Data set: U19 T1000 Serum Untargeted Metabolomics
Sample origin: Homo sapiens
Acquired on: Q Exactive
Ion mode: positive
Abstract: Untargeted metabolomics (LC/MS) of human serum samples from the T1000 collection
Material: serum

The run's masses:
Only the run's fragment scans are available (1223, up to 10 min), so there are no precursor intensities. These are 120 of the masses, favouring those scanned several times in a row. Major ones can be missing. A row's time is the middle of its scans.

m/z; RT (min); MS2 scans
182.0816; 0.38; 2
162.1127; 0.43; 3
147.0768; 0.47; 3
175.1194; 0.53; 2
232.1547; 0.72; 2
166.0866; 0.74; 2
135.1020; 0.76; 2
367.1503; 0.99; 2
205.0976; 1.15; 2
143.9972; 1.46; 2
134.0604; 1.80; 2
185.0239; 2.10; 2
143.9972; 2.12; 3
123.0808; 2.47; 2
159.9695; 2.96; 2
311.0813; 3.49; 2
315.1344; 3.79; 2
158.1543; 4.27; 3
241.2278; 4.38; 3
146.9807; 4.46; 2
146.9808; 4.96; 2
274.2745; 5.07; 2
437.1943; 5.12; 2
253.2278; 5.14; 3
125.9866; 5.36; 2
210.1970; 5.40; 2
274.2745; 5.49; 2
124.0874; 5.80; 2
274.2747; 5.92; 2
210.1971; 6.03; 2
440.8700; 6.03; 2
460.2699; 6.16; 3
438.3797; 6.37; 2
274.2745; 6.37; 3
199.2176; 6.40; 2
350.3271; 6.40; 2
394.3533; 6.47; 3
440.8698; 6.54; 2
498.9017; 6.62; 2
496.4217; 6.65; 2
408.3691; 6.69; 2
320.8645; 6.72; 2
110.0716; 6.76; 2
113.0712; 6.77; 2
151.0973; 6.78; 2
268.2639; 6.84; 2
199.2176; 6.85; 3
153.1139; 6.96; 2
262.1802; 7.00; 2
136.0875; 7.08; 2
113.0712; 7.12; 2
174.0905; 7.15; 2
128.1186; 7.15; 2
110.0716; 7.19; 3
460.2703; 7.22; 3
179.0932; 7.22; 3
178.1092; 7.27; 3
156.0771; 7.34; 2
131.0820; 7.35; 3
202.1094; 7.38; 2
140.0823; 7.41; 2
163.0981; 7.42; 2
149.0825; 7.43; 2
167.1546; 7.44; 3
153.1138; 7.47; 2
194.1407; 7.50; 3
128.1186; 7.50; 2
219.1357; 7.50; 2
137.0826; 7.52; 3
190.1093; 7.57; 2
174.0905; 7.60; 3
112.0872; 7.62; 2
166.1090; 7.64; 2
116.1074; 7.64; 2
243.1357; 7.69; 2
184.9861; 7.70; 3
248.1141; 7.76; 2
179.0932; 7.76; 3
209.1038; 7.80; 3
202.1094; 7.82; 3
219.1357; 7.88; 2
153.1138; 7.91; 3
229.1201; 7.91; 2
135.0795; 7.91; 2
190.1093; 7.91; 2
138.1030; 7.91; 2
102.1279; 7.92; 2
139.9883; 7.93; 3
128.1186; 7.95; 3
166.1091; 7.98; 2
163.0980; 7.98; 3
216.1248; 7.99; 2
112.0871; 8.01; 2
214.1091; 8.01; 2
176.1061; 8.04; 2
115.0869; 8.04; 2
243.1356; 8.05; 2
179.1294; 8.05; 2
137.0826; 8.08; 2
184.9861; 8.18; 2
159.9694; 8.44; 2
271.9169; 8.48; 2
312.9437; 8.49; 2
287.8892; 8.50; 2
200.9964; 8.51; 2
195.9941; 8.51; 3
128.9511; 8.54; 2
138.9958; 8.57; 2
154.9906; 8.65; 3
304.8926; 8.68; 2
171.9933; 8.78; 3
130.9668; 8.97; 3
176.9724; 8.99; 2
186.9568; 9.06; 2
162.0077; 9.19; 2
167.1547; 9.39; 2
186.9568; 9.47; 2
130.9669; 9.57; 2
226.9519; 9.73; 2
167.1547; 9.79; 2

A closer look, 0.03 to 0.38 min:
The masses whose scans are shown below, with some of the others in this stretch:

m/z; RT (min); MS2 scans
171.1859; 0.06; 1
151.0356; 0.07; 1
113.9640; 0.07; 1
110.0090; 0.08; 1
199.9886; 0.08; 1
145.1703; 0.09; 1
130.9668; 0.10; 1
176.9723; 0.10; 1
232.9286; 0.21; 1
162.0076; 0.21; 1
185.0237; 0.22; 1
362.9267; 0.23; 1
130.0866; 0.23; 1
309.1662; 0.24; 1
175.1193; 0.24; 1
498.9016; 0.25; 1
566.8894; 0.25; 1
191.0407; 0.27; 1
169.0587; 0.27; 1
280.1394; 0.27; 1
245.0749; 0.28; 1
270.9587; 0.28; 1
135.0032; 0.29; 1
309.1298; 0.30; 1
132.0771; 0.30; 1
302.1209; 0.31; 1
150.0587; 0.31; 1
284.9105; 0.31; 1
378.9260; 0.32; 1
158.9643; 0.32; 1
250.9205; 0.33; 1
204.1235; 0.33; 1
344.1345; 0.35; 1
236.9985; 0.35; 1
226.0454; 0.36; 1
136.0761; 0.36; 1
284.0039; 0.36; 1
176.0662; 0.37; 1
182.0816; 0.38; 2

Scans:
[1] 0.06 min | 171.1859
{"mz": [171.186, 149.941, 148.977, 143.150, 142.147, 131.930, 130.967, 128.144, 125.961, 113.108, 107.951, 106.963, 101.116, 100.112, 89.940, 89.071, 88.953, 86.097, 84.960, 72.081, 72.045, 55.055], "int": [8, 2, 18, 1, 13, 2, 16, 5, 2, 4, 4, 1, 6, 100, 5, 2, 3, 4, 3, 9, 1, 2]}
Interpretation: Likely formula C10H22N2 ([M+H]+, ion C10H23N2+). (p = 0.88).
Possible structures for C10H22N2 [M+H]+ (probability): 0.17 N,N,N',N'-tetraethylethene-1,2-diamine, CCN(C=CN(CC)CC)CC; 0.83 not listed
Peak assignments: 72.081: C4H10N+ loss of C6H13N; 86.097: C5H12N+ loss of C5H11N; 100.112: C6H14N+ loss of C4H9N; 128.144: C8H18N+ loss of C2H5N; 171.186: C10H23N2+ (precursor)

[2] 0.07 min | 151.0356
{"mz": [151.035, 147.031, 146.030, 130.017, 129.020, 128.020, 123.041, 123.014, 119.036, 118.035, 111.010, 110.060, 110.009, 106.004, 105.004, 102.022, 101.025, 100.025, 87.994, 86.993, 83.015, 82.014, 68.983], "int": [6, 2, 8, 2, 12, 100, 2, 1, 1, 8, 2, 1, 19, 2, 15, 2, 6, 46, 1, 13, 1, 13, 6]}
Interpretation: Likely magnesium adduct ion: MgC5H7N2O2+. (p = 0.79)

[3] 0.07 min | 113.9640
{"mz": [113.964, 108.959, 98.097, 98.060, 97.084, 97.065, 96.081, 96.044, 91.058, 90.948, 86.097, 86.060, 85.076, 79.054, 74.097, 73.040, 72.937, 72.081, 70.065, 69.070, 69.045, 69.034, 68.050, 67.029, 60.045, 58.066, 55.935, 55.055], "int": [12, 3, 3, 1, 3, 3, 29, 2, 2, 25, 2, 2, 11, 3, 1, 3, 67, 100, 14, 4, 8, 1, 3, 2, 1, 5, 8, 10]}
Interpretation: Likely iron adduct ion: FeC2H4NO+. A better scan would help confirm this. (p = 0.95)

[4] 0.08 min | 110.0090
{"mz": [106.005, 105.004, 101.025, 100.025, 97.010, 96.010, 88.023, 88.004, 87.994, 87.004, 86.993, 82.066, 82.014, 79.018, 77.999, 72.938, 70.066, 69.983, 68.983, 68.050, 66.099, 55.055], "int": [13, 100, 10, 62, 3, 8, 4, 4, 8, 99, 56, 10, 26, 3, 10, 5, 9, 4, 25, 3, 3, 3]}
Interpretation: Likely magnesium adduct ion: MgC3H4NO2+. (p = 0.96)

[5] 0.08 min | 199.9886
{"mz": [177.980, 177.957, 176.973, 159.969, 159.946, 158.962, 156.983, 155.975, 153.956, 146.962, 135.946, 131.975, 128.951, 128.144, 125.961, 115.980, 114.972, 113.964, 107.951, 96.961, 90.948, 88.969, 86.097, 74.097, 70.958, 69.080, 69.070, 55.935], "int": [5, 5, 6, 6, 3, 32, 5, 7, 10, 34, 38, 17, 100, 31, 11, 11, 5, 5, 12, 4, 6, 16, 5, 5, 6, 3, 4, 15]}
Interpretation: Reads as inorganic or metal-containing ion. (p = 0.80)

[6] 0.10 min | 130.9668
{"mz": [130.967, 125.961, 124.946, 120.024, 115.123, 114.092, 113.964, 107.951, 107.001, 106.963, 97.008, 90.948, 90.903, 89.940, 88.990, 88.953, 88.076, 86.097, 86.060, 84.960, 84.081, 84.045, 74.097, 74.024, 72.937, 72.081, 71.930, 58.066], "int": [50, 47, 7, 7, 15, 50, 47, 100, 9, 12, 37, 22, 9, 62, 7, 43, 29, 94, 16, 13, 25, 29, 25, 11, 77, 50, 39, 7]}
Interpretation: Likely iron adduct ion: FeC2H5NO2+. (p = 0.97)

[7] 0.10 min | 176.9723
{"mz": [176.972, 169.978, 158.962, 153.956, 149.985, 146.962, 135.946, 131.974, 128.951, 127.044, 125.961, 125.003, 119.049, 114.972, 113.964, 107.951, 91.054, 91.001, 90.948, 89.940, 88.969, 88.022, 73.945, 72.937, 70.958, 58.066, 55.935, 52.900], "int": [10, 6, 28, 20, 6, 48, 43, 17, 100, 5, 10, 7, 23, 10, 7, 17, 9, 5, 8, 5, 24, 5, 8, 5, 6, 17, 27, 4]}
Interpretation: Reads as inorganic or metal-containing ion. (p = 0.80)

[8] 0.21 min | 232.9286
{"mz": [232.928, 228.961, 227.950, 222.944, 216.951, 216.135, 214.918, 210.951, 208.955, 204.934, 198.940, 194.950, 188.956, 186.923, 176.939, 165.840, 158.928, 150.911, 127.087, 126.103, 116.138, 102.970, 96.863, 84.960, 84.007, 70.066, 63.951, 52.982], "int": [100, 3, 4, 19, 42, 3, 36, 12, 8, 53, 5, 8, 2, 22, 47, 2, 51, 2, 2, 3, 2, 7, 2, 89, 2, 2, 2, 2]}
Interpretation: Reads as inorganic or metal-containing ion. (p = 0.80)

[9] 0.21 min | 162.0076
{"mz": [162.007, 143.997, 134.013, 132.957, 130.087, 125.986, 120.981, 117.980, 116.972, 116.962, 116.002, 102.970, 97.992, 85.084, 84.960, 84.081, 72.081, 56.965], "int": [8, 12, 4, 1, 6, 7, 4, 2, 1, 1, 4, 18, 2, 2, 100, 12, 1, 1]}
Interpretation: Reads as inorganic or metal-containing ion. (p = 0.80)

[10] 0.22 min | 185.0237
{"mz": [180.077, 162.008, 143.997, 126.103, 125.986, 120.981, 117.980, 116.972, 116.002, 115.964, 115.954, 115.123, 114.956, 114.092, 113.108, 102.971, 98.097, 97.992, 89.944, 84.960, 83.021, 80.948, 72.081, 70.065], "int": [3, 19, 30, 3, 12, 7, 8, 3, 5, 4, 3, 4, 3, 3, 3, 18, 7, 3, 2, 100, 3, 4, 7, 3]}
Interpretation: Likely calcium adduct ion: CaC5H9N2O3+. (p = 0.53)

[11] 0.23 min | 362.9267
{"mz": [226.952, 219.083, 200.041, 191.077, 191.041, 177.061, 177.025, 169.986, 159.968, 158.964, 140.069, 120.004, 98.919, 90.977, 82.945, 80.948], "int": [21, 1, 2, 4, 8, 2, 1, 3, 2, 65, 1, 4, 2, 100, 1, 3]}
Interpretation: Reads as salt cluster ion. (p = 0.80)

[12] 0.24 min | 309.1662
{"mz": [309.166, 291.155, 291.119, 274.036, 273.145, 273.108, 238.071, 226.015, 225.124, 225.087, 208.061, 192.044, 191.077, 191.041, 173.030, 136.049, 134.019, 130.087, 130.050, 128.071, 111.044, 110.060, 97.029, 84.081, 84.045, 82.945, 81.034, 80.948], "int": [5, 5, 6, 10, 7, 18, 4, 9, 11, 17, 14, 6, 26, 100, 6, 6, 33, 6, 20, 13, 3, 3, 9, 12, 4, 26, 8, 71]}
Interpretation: Ion formula probably C12H25N2O7+. This spectrum alone may not be enough to confirm it.

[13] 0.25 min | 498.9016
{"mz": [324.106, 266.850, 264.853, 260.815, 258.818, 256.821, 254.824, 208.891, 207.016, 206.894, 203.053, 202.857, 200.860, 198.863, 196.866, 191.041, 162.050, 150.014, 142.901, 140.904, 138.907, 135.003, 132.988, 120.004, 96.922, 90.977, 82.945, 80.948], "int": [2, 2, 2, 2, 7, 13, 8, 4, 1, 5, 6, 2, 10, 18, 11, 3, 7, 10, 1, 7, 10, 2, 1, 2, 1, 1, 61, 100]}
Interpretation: Reads as salt cluster ion. (p = 0.80)

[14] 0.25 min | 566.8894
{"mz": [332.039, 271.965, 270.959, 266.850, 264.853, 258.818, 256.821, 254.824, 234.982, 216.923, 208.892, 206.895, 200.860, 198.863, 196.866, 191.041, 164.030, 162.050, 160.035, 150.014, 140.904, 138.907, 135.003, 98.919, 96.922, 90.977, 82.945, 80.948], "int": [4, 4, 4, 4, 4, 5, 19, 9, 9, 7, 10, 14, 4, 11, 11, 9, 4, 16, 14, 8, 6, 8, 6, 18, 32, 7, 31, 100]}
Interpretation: Reads as salt cluster ion. (p = 0.80)

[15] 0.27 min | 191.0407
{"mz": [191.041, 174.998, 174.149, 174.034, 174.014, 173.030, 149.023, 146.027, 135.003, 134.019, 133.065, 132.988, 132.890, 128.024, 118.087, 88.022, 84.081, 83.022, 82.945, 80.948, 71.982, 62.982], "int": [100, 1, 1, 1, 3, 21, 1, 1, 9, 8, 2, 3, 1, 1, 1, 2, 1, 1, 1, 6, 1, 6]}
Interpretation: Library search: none. No formula scored well. Mass differences fit NH3 to 174.014, H2O to 173.030.

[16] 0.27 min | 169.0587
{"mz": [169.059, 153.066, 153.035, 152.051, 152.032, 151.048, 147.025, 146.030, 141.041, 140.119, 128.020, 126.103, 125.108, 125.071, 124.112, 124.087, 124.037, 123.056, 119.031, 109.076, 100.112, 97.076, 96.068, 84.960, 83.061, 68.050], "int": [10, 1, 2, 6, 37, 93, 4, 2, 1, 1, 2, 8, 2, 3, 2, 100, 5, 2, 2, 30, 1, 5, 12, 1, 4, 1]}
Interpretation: The ion is C5H10N2NaO3+. (p = 1.00). Likely class: Carboxylic acids and derivatives.
Peak assignments: 124.037: C4H7NNaO2+ loss of CH3NO; 151.048: C5H8N2NaO2+ loss of H2O; 152.032: C5H7NNaO3+ loss of NH3; 169.059: C5H10N2NaO3+ (precursor)

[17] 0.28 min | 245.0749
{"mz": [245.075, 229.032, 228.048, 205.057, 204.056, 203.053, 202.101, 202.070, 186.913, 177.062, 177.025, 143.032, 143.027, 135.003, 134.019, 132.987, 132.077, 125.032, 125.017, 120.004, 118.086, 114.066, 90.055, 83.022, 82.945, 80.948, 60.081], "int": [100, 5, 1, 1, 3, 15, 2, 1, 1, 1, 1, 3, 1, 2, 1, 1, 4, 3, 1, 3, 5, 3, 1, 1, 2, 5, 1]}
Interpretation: Ion formula probably C7H14N2NaO6+. (p = 0.70).
Possible structures for C7H14N2O6 [M+Na]+ (probability): 0.33 NC(=O)NC1OC(CO)C(O)C(O)C1O; 0.67 not listed
Peak assignments: 60.081: C3H10N+ loss of C4H4NNaO6; 90.055: C3H8NO2+ loss of C4H6NNaO4; 118.086: C5H12NO2+ loss of C2H2NNaO4; 125.032: C3H6N2NaO2+ loss of C4H8O4; 132.987: C2HN2O5+; 135.003: C2H3N2O5+ loss of C5H11NaO; 143.032: C4H8NaO4+ loss of C3H6N2O2; 203.053: C6H12NaO6+ loss of CH2N2; 245.075: C7H14N2NaO6+ (precursor)

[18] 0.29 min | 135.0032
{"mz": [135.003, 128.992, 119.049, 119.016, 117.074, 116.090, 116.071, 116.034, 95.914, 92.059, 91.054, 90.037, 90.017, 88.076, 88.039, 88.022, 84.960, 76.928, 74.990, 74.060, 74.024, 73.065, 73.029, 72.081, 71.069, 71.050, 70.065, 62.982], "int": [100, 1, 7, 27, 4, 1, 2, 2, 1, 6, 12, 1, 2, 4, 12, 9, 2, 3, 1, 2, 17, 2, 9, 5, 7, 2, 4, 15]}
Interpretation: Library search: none. No formula scored well.

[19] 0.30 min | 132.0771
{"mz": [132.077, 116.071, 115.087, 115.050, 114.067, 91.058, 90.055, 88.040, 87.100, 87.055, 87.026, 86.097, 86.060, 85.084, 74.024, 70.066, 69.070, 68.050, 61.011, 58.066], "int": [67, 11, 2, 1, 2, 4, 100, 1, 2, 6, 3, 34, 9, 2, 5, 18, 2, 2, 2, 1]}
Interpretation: [M+H]+ of C4H9N3O2, probably Creatine, CN(CC(=O)O)C(=N)N. (p = 0.89). Likely class: Carboxylic acids and derivatives.
Possible structures for C4H9N3O2 [M+H]+ (probability): 0.89 Creatine, CN(CC(=O)O)C(=N)N; 0.11 not listed
Peak assignments: 74.024: C2H4NO2+ loss of C2H6N2; 87.055: C3H7N2O+ loss of CH3NO; 90.055: C3H8NO2+ loss of CH2N2; 132.077: C4H10N3O2+ (precursor)

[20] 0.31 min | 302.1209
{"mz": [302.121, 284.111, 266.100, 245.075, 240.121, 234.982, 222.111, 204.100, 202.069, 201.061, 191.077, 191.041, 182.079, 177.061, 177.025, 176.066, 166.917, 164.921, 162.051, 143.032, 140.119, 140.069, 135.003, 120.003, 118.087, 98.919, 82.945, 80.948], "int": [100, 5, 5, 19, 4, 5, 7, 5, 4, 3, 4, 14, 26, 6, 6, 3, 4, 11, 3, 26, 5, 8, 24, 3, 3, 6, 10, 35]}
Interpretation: The ion is C11H21NNaO7+.

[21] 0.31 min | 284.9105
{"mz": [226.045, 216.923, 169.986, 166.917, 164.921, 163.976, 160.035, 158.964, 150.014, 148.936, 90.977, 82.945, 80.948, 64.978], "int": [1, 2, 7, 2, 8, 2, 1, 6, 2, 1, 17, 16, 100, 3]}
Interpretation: Reads as inorganic or metal-containing ion. (p = 0.80)

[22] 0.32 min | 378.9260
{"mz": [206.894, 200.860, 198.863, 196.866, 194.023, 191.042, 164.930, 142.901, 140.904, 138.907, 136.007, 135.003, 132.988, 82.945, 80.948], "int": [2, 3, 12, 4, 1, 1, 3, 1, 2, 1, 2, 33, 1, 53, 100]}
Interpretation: Reads as inorganic or metal-containing ion. (p = 0.80)

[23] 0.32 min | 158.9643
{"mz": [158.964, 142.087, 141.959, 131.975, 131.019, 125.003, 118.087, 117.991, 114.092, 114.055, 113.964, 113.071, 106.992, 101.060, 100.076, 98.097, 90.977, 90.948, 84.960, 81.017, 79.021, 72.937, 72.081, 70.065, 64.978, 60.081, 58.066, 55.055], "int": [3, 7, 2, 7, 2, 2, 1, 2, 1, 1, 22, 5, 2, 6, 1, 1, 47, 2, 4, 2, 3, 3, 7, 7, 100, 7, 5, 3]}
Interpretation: Reads as salt cluster ion. A better scan would help confirm this. (p = 0.78)

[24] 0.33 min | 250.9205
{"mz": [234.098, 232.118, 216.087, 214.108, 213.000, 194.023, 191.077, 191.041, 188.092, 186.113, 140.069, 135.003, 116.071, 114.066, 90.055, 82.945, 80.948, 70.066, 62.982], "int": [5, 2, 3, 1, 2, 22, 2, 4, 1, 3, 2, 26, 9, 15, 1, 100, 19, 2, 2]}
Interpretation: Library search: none. No formula scored well.

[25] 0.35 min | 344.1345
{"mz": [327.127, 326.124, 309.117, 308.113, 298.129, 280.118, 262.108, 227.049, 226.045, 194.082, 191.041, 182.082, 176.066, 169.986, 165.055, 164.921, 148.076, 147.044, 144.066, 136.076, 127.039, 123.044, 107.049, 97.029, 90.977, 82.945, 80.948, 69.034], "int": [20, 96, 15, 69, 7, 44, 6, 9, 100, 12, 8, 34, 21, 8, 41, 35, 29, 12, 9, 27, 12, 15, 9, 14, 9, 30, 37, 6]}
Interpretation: The ion is C15H22NO8+. (p = 0.99). Likely class: Carboxylic acids and derivatives.
Peak assignments: 69.034: C4H5O+; 97.029: C5H5O2+; 107.049: C7H7O+; 123.044: C7H7O2+; 127.039: C6H7O3+; 136.076: C8H10NO+; 144.066: C6H10NO3+; 147.044: C9H7O2+ loss of C6H15NO6; 148.076: C9H10NO+ loss of C6H12O7; 165.055: C9H9O3+ loss of C6H13NO5; 182.082: C9H12NO3+ loss of C6H10O5; 194.082: C10H12NO3+ loss of C5H10O5; 262.108: C14H16NO4+; 280.118: C14H18NO5+ loss of CH2O2 + H2O; 298.129: C14H20NO6+ loss of CH2O2; 308.113: C15H18NO6+ loss of 2 H2O; 326.124: C15H20NO7+ loss of H2O

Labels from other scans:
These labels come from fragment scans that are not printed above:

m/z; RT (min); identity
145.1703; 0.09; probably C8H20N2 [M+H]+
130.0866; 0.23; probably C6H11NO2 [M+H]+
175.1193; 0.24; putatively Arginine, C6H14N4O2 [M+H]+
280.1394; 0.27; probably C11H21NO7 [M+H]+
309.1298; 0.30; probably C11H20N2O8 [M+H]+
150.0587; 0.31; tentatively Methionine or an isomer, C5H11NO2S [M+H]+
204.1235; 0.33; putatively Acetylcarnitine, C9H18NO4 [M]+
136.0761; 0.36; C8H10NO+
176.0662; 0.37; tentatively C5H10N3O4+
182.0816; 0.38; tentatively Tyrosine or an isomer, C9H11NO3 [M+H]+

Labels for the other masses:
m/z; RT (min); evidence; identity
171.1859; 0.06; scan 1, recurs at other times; probably C10H22N2 [M+H]+ (perhaps background, or a peak's tail)
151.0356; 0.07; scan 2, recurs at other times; probably a magnesium adduct ion (perhaps background, or a peak's tail)
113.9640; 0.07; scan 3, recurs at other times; probably an iron adduct ion (perhaps background, or a peak's tail)
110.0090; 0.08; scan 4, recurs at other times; probably a magnesium adduct ion (perhaps background, or a peak's tail)
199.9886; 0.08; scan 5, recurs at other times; probably an inorganic or metal-containing ion (perhaps background, or a peak's tail)
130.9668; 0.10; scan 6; probably an iron adduct ion
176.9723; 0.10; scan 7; probably an inorganic or metal-containing ion
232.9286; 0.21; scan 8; probably an inorganic or metal-containing ion
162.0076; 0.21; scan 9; probably an inorganic or metal-containing ion
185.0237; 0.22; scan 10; probably a calcium adduct ion
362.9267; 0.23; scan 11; probably a salt cluster ion
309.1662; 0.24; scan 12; tentatively C12H25N2O7+
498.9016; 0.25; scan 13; probably a salt cluster ion
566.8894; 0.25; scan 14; probably a salt cluster ion
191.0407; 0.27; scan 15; unknown
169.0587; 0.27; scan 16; C5H10N2NaO3+
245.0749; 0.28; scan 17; tentatively C7H14N2NaO6+
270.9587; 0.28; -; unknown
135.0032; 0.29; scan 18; unknown
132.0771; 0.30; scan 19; likely Creatine, C4H9N3O2 [M+H]+
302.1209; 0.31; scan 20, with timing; probably [M+Na]+ of the molecule that gives 280.1394 (C11H21NO7)
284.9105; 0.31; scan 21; probably an inorganic or metal-containing ion
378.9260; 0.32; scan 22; probably an inorganic or metal-containing ion
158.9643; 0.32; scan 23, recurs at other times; probably a salt cluster ion (perhaps background, or a peak's tail)
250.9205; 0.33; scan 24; unknown
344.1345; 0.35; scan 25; C15H22NO8+
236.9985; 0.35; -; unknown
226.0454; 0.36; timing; probably [M+2Na-H]+ of the molecule that gives 182.0816 (tentatively Tyrosine or an isomer)
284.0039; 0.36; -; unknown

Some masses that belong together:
- At 0.27 min, 2 masses probably come from one molecule, C11H21NO7: 280.1394 [M+H]+ and 302.1209 [M+Na]+.
- At 0.38 min, 2 masses probably come from one molecule, tentatively Tyrosine or an isomer (C9H11NO3): 182.0816 [M+H]+ and 226.0454 [M+2Na-H]+.